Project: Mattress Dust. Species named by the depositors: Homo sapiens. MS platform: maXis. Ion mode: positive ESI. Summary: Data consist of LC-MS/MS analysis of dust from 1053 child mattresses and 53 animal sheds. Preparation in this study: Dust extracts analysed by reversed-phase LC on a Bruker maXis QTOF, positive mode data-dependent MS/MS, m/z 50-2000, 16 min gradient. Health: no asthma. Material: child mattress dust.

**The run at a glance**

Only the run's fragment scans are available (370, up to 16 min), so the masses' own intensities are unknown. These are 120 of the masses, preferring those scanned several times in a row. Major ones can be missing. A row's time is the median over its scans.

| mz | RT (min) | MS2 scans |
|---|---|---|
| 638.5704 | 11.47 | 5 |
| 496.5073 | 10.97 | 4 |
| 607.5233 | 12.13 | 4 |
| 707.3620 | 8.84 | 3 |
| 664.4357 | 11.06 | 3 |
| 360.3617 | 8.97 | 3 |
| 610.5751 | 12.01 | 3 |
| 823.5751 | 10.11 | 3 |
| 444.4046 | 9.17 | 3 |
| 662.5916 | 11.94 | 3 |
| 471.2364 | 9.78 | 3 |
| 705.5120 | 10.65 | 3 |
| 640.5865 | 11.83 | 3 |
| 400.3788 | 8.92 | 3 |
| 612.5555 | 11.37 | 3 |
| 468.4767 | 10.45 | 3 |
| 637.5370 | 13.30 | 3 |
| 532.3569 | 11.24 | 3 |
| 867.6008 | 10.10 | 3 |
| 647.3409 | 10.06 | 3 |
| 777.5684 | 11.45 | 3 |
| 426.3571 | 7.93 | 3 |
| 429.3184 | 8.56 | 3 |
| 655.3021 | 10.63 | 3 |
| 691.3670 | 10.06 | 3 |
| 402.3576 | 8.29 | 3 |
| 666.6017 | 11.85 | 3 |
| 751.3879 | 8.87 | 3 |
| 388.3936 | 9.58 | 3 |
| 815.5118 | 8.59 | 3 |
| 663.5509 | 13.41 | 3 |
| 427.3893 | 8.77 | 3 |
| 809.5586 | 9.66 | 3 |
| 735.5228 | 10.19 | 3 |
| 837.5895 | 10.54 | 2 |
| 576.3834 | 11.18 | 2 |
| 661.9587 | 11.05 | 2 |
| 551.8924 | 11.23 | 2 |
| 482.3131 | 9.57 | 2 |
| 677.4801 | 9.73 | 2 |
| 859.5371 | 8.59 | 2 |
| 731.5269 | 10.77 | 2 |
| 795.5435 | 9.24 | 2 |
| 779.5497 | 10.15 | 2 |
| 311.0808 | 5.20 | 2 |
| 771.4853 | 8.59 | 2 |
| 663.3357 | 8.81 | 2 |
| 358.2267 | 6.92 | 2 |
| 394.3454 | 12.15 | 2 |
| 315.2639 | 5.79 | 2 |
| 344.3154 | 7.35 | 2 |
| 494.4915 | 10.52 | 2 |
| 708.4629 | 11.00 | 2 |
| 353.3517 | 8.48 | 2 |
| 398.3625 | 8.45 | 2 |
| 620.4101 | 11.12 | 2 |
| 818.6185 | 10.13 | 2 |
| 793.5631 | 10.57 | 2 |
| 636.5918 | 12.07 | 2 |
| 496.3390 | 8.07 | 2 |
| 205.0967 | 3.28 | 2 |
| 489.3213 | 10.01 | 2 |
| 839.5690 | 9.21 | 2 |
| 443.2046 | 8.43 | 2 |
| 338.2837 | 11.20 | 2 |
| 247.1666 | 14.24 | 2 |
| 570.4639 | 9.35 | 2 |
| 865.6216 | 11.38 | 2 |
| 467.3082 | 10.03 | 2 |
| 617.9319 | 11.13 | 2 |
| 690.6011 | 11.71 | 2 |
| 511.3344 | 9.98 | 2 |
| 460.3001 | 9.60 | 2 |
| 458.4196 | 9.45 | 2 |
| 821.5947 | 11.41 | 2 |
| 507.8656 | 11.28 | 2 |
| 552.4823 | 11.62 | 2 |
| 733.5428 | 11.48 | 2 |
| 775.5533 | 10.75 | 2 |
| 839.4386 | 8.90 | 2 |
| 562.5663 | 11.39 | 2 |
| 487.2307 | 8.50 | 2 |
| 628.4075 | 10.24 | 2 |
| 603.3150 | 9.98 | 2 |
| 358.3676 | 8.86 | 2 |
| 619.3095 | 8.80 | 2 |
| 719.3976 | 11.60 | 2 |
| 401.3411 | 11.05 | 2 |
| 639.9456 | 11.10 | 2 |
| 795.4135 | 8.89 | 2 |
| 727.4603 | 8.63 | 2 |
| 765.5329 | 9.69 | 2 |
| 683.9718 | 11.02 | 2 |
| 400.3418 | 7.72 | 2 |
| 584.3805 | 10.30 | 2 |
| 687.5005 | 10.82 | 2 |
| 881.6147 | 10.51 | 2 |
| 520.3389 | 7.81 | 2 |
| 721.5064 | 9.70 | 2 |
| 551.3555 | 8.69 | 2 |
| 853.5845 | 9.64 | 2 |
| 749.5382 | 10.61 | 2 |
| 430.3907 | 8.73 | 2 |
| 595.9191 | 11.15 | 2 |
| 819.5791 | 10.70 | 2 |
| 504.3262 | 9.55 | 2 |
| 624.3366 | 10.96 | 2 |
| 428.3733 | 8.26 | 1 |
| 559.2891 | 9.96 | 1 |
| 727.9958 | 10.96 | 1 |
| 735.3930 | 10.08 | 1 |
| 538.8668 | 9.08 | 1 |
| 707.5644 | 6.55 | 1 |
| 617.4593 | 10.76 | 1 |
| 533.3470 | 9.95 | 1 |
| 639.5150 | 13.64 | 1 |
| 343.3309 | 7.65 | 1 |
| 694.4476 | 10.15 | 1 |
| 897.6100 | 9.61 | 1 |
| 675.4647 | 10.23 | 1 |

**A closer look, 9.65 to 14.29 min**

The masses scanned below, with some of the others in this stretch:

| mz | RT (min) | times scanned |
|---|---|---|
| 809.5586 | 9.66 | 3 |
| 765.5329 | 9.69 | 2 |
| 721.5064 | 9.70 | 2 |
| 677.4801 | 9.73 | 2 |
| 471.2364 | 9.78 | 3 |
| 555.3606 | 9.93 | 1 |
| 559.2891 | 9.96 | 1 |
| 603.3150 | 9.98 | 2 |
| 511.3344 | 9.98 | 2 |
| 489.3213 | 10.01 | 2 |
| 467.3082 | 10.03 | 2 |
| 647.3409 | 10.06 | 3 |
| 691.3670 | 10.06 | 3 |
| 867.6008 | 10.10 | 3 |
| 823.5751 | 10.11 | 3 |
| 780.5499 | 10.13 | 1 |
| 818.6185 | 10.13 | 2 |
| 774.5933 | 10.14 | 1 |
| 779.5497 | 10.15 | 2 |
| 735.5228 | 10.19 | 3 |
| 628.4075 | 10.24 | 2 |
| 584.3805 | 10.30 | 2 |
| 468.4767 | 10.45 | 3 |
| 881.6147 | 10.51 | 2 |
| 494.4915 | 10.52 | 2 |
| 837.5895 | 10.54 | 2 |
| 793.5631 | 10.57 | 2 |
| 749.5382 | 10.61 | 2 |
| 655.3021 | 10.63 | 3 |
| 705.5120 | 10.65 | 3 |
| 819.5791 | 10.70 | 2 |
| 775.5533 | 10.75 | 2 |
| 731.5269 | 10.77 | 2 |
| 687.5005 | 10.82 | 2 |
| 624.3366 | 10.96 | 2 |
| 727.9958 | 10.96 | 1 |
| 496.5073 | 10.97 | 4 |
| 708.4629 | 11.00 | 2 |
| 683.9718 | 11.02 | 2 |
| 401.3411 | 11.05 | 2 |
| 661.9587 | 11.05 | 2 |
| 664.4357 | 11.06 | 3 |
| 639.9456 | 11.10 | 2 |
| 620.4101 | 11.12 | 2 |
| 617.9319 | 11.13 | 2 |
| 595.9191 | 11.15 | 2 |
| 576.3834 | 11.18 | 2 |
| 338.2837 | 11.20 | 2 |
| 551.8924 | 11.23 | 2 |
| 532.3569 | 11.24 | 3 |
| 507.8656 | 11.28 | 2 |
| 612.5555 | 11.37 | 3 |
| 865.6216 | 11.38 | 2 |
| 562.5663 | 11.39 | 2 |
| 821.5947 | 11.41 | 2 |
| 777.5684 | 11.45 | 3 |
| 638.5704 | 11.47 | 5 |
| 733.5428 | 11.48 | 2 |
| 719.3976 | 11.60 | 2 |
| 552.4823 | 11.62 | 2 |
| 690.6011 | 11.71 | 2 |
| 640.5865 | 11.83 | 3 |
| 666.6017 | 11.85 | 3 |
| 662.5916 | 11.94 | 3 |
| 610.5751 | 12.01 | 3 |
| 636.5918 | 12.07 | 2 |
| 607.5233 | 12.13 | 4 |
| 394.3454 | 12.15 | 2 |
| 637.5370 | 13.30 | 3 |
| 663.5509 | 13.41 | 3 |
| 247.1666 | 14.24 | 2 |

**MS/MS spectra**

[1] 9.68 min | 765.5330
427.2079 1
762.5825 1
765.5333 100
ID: Composition C38H78NaO13+; not identified further. This ion alone may not settle the call.

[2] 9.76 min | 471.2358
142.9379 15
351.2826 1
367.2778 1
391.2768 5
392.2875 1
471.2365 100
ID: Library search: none. Formula candidates: C21H44O5PS2+, score 0.44.

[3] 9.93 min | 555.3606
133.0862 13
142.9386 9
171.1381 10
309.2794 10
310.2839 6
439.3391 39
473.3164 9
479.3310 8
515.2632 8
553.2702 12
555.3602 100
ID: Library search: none. Formula candidates: C27H52N2NaO8+, score 0.13.

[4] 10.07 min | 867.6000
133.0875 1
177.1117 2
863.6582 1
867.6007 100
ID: Tentatively CCCCCCCCCCCCCCCOCCOCCOCCOCCOCCOCCOCCOCCOCCOCCOCCOCCOCCOCCO or a related isomer (C43H88O15, [M+Na]+).
Fragment ions:
  133.0875 C6H13O3+
  177.1117 C8H17O4+
  867.6007 precursor

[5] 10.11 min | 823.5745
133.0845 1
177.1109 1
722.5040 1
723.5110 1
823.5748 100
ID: Tentative composition C41H84NaO14+. This ion alone may not settle the call.

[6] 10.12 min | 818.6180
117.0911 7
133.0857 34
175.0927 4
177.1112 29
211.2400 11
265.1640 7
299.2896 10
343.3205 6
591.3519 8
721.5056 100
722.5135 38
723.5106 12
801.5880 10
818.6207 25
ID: Tentative composition C41H88NO14+. A better scan would help confirm this.

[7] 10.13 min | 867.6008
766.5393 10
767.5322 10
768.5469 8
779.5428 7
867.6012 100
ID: Tentatively CCCCCCCCCCCCCCCOCCOCCOCCOCCOCCOCCOCCOCCOCCOCCOCCOCCOCCOCCO or a related isomer (C43H88O15, [M+Na]+). A better scan would help confirm this.

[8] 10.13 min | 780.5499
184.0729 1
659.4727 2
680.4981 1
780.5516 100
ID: Tentative composition C44H79NO8P+.
Fragment ions:
  184.0729 C5H15NO4P+
  680.4981 C39H71NO6P+ (loss of C5H8O2)
  780.5516 precursor

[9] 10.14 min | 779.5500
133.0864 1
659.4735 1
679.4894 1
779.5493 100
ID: Composition C39H80NaO13+; not identified further. Likely class: Organooxygen compounds. This ion alone may not settle the call.
Fragment ions:
  133.0864 C6H13O3+
  779.5493 precursor

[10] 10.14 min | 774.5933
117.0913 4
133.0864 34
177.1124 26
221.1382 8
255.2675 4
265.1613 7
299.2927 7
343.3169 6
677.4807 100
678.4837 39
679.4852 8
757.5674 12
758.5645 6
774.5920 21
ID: Composition C39H84NO13+; not identified further. Likely class: Organooxygen compounds.
Fragment ions:
  117.0913 C6H13O2+
  133.0864 C6H13O3+
  177.1124 C8H17O4+
  221.1382 C10H21O5+
  255.2675 C17H35O+
  299.2927 C19H39O2+
  343.3169 C21H43O3+
  757.5674 C39H81O13+ (loss of NH3)
  758.5645 C38H80NO13+ (loss of CH4)
  774.5920 precursor

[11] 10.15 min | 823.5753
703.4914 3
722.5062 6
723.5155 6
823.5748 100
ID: Tentative composition C41H84NaO14+. This ion alone may not settle the call.

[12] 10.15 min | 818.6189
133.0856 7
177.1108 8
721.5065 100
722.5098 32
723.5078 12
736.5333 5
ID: Tentative composition C41H88NO14+. A better scan would help confirm this. Much of the strong signal is not assigned to this ion.

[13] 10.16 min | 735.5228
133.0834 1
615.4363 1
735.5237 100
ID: Composition C37H76NaO12+; not identified further. This ion alone may not settle the call.

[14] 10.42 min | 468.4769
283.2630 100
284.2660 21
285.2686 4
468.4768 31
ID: Ion C30H62NO2+, likely [M]+ of C30H62NO2; structure open. Likely class: Fatty Acyls.
Possible structures for C30H62NO2 [M]+ (probability):
  CCCCCCCCCCCCCCCC(=O)OCC[N+](C)(C)CCCCCCCCCC (in silico): 0.12
  tributyl(2-hexadecanoyloxyethyl)azanium, CCCCCCCCCCCCCCCC(=O)OCC[N+](CCCC)(CCCC)CCCC: 0.11
  none of these: 0.77
Fragment ions:
  283.2630 C18H35O2+ (loss of C12H27N)
  468.4768 precursor

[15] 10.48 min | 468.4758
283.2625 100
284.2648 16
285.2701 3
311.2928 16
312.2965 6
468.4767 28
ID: Ion C30H62NO2+, likely [M]+ of C30H62NO2; structure open. Likely class: Fatty Acyls.
Possible structures for C30H62NO2 [M]+ (probability):
  CCCCCCCCCCCCCCCC(=O)OCC[N+](C)(C)CCCCCCCCCC (in silico): 0.12
  tributyl(2-hexadecanoyloxyethyl)azanium, CCCCCCCCCCCCCCCC(=O)OCC[N+](CCCC)(CCCC)CCCC: 0.11
  none of these: 0.77
Fragment ions:
  283.2625 C18H35O2+ (loss of C12H27N)
  311.2928 C20H39O2+ (loss of C10H23N)
  468.4767 precursor

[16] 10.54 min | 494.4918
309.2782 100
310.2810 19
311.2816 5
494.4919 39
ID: Ion C32H64NO2+, likely [M]+ of C32H64NO2; structure open. Likely class: Fatty Acyls.
Possible structures for C32H64NO2 [M]+ (probability):
  CCCCCCCCC=CCCCCCCCC(=O)OCC[N+](C)(C)CCCCCCCCCC (in silico): 0.14
  none of these: 0.86
Fragment ions:
  309.2782 C20H37O2+ (loss of C12H27N)
  494.4919 precursor

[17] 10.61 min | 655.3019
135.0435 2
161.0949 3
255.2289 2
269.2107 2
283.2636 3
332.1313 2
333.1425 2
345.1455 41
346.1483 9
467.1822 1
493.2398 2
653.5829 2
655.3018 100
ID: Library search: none. Formula candidates: C36H48O9P+, score 0.20.

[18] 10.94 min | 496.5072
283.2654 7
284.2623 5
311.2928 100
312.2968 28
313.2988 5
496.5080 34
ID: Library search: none. Formula candidates: C32H66NO2+, score 0.52. Top candidate: [M+H]+ of C32H65NO2. If C32H66NO2+: assigned product ions: 311.2928 C20H39O2+, 283.2654 C18H35O2+.

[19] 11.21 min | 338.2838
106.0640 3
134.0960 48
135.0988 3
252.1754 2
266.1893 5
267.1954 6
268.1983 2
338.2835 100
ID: Likely CC(C)(C)CC(C)(C)c1ccc(Nc2ccc(C(C)(C)C)cc2)cc1 (C24H35N, [M+H]+). Likely class: Benzene and substituted derivatives.
Possible structures for C24H35N [M+H]+ (probability):
  CC(C)(C)CC(C)(C)c1ccc(Nc2ccc(C(C)(C)C)cc2)cc1: 0.75
  none of these: 0.25
Fragment ions:
  106.0640 C7H8N+
  134.0960 C9H12N+
  266.1893 C19H24N+ from *C(C)(C)c1ccc(Nc2ccc(C(C)(C)C)cc2)cc1
  338.2835 precursor

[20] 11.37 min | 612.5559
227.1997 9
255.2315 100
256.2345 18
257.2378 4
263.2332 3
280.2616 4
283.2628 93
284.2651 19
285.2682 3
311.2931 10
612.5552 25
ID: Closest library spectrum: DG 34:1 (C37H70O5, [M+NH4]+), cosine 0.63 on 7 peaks; too weak to name it. Formula: undetermined.

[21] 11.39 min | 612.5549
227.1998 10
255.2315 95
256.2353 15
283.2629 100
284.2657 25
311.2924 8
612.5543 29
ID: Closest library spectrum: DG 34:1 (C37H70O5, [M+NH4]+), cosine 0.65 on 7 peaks; too weak to name it. Formula: undetermined.

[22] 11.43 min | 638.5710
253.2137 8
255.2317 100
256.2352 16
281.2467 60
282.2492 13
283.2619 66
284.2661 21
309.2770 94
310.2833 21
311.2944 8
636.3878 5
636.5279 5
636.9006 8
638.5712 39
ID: Ion C39H76NO5+, likely [M]+ of C39H76NO5; structure open.
Possible structures for C39H76NO5 [M]+ (probability):
  CCCCCCCCC=CCCCCCCCC(=O)OCC[N+](C)(CCO)CCOC(=O)CCCCCCCCCCCCC (in silico): 0.15
  none of these: 0.85
Fragment ions:
  253.2137 C16H29O2+
  255.2317 C16H31O2+
  281.2467 C18H33O2+
  283.2619 C18H35O2+
  309.2770 C20H37O2+
  311.2944 C20H39O2+
  638.5712 precursor

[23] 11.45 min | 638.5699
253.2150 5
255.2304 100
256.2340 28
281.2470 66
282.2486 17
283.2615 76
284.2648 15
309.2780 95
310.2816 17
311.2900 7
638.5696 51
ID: Ion C39H76NO5+, likely [M]+ of C39H76NO5; structure open.
Possible structures for C39H76NO5 [M]+ (probability):
  CCCCCCCCC=CCCCCCCCC(=O)OCC[N+](C)(CCO)CCOC(=O)CCCCCCCCCCCCC (in silico): 0.15
  none of these: 0.85
Fragment ions:
  253.2150 C16H29O2+
  255.2304 C16H31O2+
  281.2470 C18H33O2+
  283.2615 C18H35O2+
  309.2780 C20H37O2+
  638.5696 precursor

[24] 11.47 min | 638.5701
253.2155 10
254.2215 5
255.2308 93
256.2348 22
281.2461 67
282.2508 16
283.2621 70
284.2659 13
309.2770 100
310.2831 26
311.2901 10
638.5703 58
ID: Ion C39H76NO5+, likely [M]+ of C39H76NO5; structure open.
Possible structures for C39H76NO5 [M]+ (probability):
  CCCCCCCCC=CCCCCCCCC(=O)OCC[N+](C)(CCO)CCOC(=O)CCCCCCCCCCCCC (in silico): 0.15
  none of these: 0.85
Fragment ions:
  253.2155 C16H29O2+
  255.2308 C16H31O2+
  281.2461 C18H33O2+
  283.2621 C18H35O2+
  309.2770 C20H37O2+
  638.5703 precursor

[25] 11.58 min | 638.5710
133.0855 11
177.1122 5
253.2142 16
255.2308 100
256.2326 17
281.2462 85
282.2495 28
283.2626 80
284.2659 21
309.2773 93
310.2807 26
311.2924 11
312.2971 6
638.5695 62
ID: Ion C39H76NO5+, likely [M]+ of C39H76NO5; structure open.
Possible structures for C39H76NO5 [M]+ (probability):
  CCCCCCCCC=CCCCCCCCC(=O)OCC[N+](C)(CCO)CCOC(=O)CCCCCCCCCCCCC (in silico): 0.15
  none of these: 0.85
Fragment ions:
  253.2142 C16H29O2+
  255.2308 C16H31O2+
  281.2462 C18H33O2+
  283.2626 C18H35O2+
  309.2773 C20H37O2+
  311.2924 C20H39O2+
  638.5695 precursor

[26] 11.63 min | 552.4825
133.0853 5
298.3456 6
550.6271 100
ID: Ion C30H66NO7+, likely [M+NH4]+ of C30H62O7; structure open. Much of the strong signal is not assigned to this ion.

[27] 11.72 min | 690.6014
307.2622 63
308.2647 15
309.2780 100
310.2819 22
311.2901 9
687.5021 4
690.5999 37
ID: Ion C43H80NO5+, likely [M]+ of C43H80NO5; structure open.
Possible structures for C43H80NO5 [M]+ (probability):
  CCCCCC=CCC=CCCCCCCCC(=O)OCC[N+](C)(CCO)CCOC(=O)CCCCCCCC=CCCCCCCCC: 0.34
  none of these: 0.66
Fragment ions:
  307.2622 C20H35O2+
  309.2780 C20H37O2+
  690.5999 precursor

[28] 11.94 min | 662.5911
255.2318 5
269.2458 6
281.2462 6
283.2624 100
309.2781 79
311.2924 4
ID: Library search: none. Formula candidates: C38H80NO7+, score 0.48; C45H76NO2+, score 0.27.

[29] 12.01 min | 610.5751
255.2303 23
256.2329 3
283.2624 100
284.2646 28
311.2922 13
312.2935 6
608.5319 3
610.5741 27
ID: Tentative composition C38H76NO4+.
Possible structures for C38H76NO4 [M]+ (probability):
  bis(2-hexadecanoyloxyethyl)-dimethylazanium, CCCCCCCCCCCCCCCC(=O)OCC[N+](C)(C)CCOC(=O)CCCCCCCCCCCCCCC: 0.36
  none of these: 0.64
Fragment ions:
  255.2303 C16H31O2+
  283.2624 C18H35O2+
  311.2922 C20H39O2+
  610.5741 precursor

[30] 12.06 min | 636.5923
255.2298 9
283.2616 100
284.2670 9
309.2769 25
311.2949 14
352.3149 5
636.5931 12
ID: Ion C40H78NO4+, likely [M]+ of C40H78NO4; structure open. Likely class: Fatty Acyls.
Possible structures for C40H78NO4 [M]+ (probability):
  CCCCCCCCC=CCCCCCCCC(=O)OCC[N+](C)(C)CCOC(=O)CCCCCCCCCCCCCCC (in silico): 0.21
  none of these: 0.79
Fragment ions:
  255.2298 C16H31O2+
  283.2616 C18H35O2+
  309.2769 C20H37O2+
  311.2949 C20H39O2+
  636.5931 precursor

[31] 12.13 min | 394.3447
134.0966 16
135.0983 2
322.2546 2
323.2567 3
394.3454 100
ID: Likely DODPA, CC(C)(C)CC(C)(C)c1ccc(Nc2ccc(C(C)(C)CC(C)(C)C)cc2)cc1 (C28H43N, [M+H]+). Likely class: Benzene and substituted derivatives.
Possible structures for C28H43N [M+H]+ (probability):
  DODPA, CC(C)(C)CC(C)(C)c1ccc(Nc2ccc(C(C)(C)CC(C)(C)C)cc2)cc1: 0.71
  CCCCCC(C)(C)c1ccc(Nc2ccc(C(C)(C)CCCCC)cc2)cc1: 0.12
  CCC(C)(C)C(C)(C)c1ccc(Nc2ccc(C(C)(C)C(C)(C)CC)cc2)cc1: 0.04
  none of these: 0.13
Fragment ions:
  134.0966 C9H12N+
  322.2546 C23H32N+ from *C(C)(C)c1ccc(Nc2ccc(C(C)(C)CC(C)(C)C)cc2)cc1
  394.3454 precursor

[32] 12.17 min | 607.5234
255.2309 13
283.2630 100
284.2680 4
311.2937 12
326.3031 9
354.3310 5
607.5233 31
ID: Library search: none. Formula candidates: C40H67N2O2+, score 0.08.

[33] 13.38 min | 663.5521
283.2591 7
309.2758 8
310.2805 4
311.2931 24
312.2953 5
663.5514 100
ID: Tentative composition C41H75O6+.
Possible structures for C41H74O6 [M+H]+ (probability):
  CCCCCCCCCCCCCCCCCC(=O)OCCOCCOCCOCCOc1ccc(CCCCCCCCC)cc1: 0.24
  none of these: 0.76
Fragment ions:
  309.2758 C20H37O2+
  311.2931 C20H39O2+
  663.5514 precursor

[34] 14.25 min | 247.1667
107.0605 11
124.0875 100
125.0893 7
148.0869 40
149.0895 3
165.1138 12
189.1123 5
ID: Tentative composition C12H19N6+.
Fragment ions:
  107.0605 C6H7N2+ (loss of C6H12N4)
  124.0875 C6H10N3+ (loss of C6H9N3)
  148.0869 C8H10N3+ (loss of C4H9N3)
  165.1138 C8H13N4+ (loss of C4H6N2)
  189.1123 C10H13N4+ (loss of C2H6N2)

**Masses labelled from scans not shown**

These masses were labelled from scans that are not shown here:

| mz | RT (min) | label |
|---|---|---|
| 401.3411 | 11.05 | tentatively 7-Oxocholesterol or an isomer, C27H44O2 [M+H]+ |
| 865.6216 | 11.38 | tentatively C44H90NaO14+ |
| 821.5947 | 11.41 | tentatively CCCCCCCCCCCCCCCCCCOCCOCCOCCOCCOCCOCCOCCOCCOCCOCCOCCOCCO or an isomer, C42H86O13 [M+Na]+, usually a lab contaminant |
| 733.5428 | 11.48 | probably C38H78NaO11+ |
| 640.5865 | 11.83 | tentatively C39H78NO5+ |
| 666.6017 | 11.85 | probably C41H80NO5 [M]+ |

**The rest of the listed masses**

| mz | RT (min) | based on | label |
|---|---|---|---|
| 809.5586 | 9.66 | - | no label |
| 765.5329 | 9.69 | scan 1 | probably C38H78NaO13+ |
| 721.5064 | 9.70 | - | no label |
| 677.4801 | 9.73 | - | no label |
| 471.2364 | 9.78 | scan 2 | no label |
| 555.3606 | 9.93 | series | likely an ethoxylated polymer, in a series 44.026 Da apart in neutral mass |
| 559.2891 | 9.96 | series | likely an ethoxylated polymer, in a series 44.026 Da apart in neutral mass |
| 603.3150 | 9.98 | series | likely an ethoxylated polymer, in a series 44.026 Da apart in neutral mass |
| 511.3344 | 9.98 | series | likely an ethoxylated polymer, in a series 44.026 Da apart in neutral mass |
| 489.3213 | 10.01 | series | likely an ethoxylated polymer, in a series 44.026 Da apart in neutral mass |
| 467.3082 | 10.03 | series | likely an ethoxylated polymer, in a series 44.026 Da apart in neutral mass |
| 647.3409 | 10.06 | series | likely an ethoxylated polymer, in a series 44.026 Da apart in neutral mass |
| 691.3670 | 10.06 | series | likely an ethoxylated polymer, in a series 44.026 Da apart in neutral mass |
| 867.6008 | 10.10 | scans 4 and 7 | tentatively CCCCCCCCCCCCCCCOCCOCCOCCOCCOCCOCCOCCOCCOCCOCCOCCOCCOCCOCCO or an isomer, C43H88O15 [M+Na]+, usually a lab contaminant |
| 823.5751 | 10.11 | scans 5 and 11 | tentatively C41H84NaO14+ |
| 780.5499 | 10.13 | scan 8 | tentatively C44H79NO8P+ |
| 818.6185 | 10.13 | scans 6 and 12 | tentatively C41H88NO14+ |
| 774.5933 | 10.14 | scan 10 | C39H84NO13+ |
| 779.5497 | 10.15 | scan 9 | probably C39H80NaO13+ |
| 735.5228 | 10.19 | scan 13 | probably C37H76NaO12+ |
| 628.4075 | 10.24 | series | likely an ethoxylated polymer, in a series 44.026 Da apart in neutral mass |
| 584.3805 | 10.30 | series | likely an ethoxylated polymer, in a series 44.026 Da apart in neutral mass |
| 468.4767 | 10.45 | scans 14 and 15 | probably C30H62NO2 [M]+ |
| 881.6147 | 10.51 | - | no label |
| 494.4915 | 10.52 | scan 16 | probably C32H64NO2 [M]+ |
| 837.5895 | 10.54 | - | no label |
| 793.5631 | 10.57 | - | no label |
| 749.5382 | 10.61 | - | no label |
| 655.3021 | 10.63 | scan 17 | no label |
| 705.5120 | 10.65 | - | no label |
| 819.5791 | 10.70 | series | likely an ethoxylated polymer, in a series 44.026 Da apart in neutral mass |
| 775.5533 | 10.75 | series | likely an ethoxylated polymer, in a series 44.026 Da apart in neutral mass |
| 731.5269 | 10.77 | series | likely an ethoxylated polymer, in a series 44.026 Da apart in neutral mass |
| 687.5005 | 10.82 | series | likely an ethoxylated polymer, in a series 44.026 Da apart in neutral mass |
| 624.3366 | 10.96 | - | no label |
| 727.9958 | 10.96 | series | likely an ethoxylated polymer, in a series 44.026 Da apart in neutral mass |
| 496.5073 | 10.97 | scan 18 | no label |
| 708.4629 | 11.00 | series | likely an ethoxylated polymer, in a series 44.026 Da apart in neutral mass |
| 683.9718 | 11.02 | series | likely an ethoxylated polymer, in a series 44.026 Da apart in neutral mass |
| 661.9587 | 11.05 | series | likely an ethoxylated polymer, in a series 44.026 Da apart in neutral mass |
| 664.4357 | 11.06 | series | likely an ethoxylated polymer, in a series 44.026 Da apart in neutral mass |
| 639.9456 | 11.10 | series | likely an ethoxylated polymer, in a series 44.026 Da apart in neutral mass |
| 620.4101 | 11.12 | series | likely an ethoxylated polymer, in a series 44.026 Da apart in neutral mass |
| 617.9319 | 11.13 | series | likely an ethoxylated polymer, in a series 44.026 Da apart in neutral mass |
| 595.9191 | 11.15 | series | likely an ethoxylated polymer, in a series 44.026 Da apart in neutral mass |
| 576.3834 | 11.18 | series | likely an ethoxylated polymer, in a series 44.026 Da apart in neutral mass |
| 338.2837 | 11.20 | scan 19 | likely CC(C)(C)CC(C)(C)c1ccc(Nc2ccc(C(C)(C)C)cc2)cc1, C24H35N [M+H]+, usually a lab contaminant |
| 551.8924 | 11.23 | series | likely an ethoxylated polymer, in a series 44.026 Da apart in neutral mass |
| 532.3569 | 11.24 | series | likely an ethoxylated polymer, in a series 44.026 Da apart in neutral mass |
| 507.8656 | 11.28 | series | likely an ethoxylated polymer, in a series 44.026 Da apart in neutral mass |
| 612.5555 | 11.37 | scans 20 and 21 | no label |
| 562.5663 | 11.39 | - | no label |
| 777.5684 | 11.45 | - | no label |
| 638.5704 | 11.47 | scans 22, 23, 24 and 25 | probably C39H76NO5 [M]+ |
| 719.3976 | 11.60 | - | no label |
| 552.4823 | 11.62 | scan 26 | probably C30H62O7 [M+NH4]+ (the spectrum may be mixed) |
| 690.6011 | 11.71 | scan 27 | probably C43H80NO5 [M]+ |
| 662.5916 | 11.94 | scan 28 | no label |
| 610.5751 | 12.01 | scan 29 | tentatively C38H76NO4+ |
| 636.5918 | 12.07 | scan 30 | probably C40H78NO4 [M]+ |
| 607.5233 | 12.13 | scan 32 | no label |
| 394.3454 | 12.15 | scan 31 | likely DODPA, C28H43N [M+H]+, usually a lab contaminant |
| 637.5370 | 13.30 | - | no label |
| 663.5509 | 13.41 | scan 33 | tentatively C41H75O6+ |
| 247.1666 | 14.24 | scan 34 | tentatively C12H19N6+ |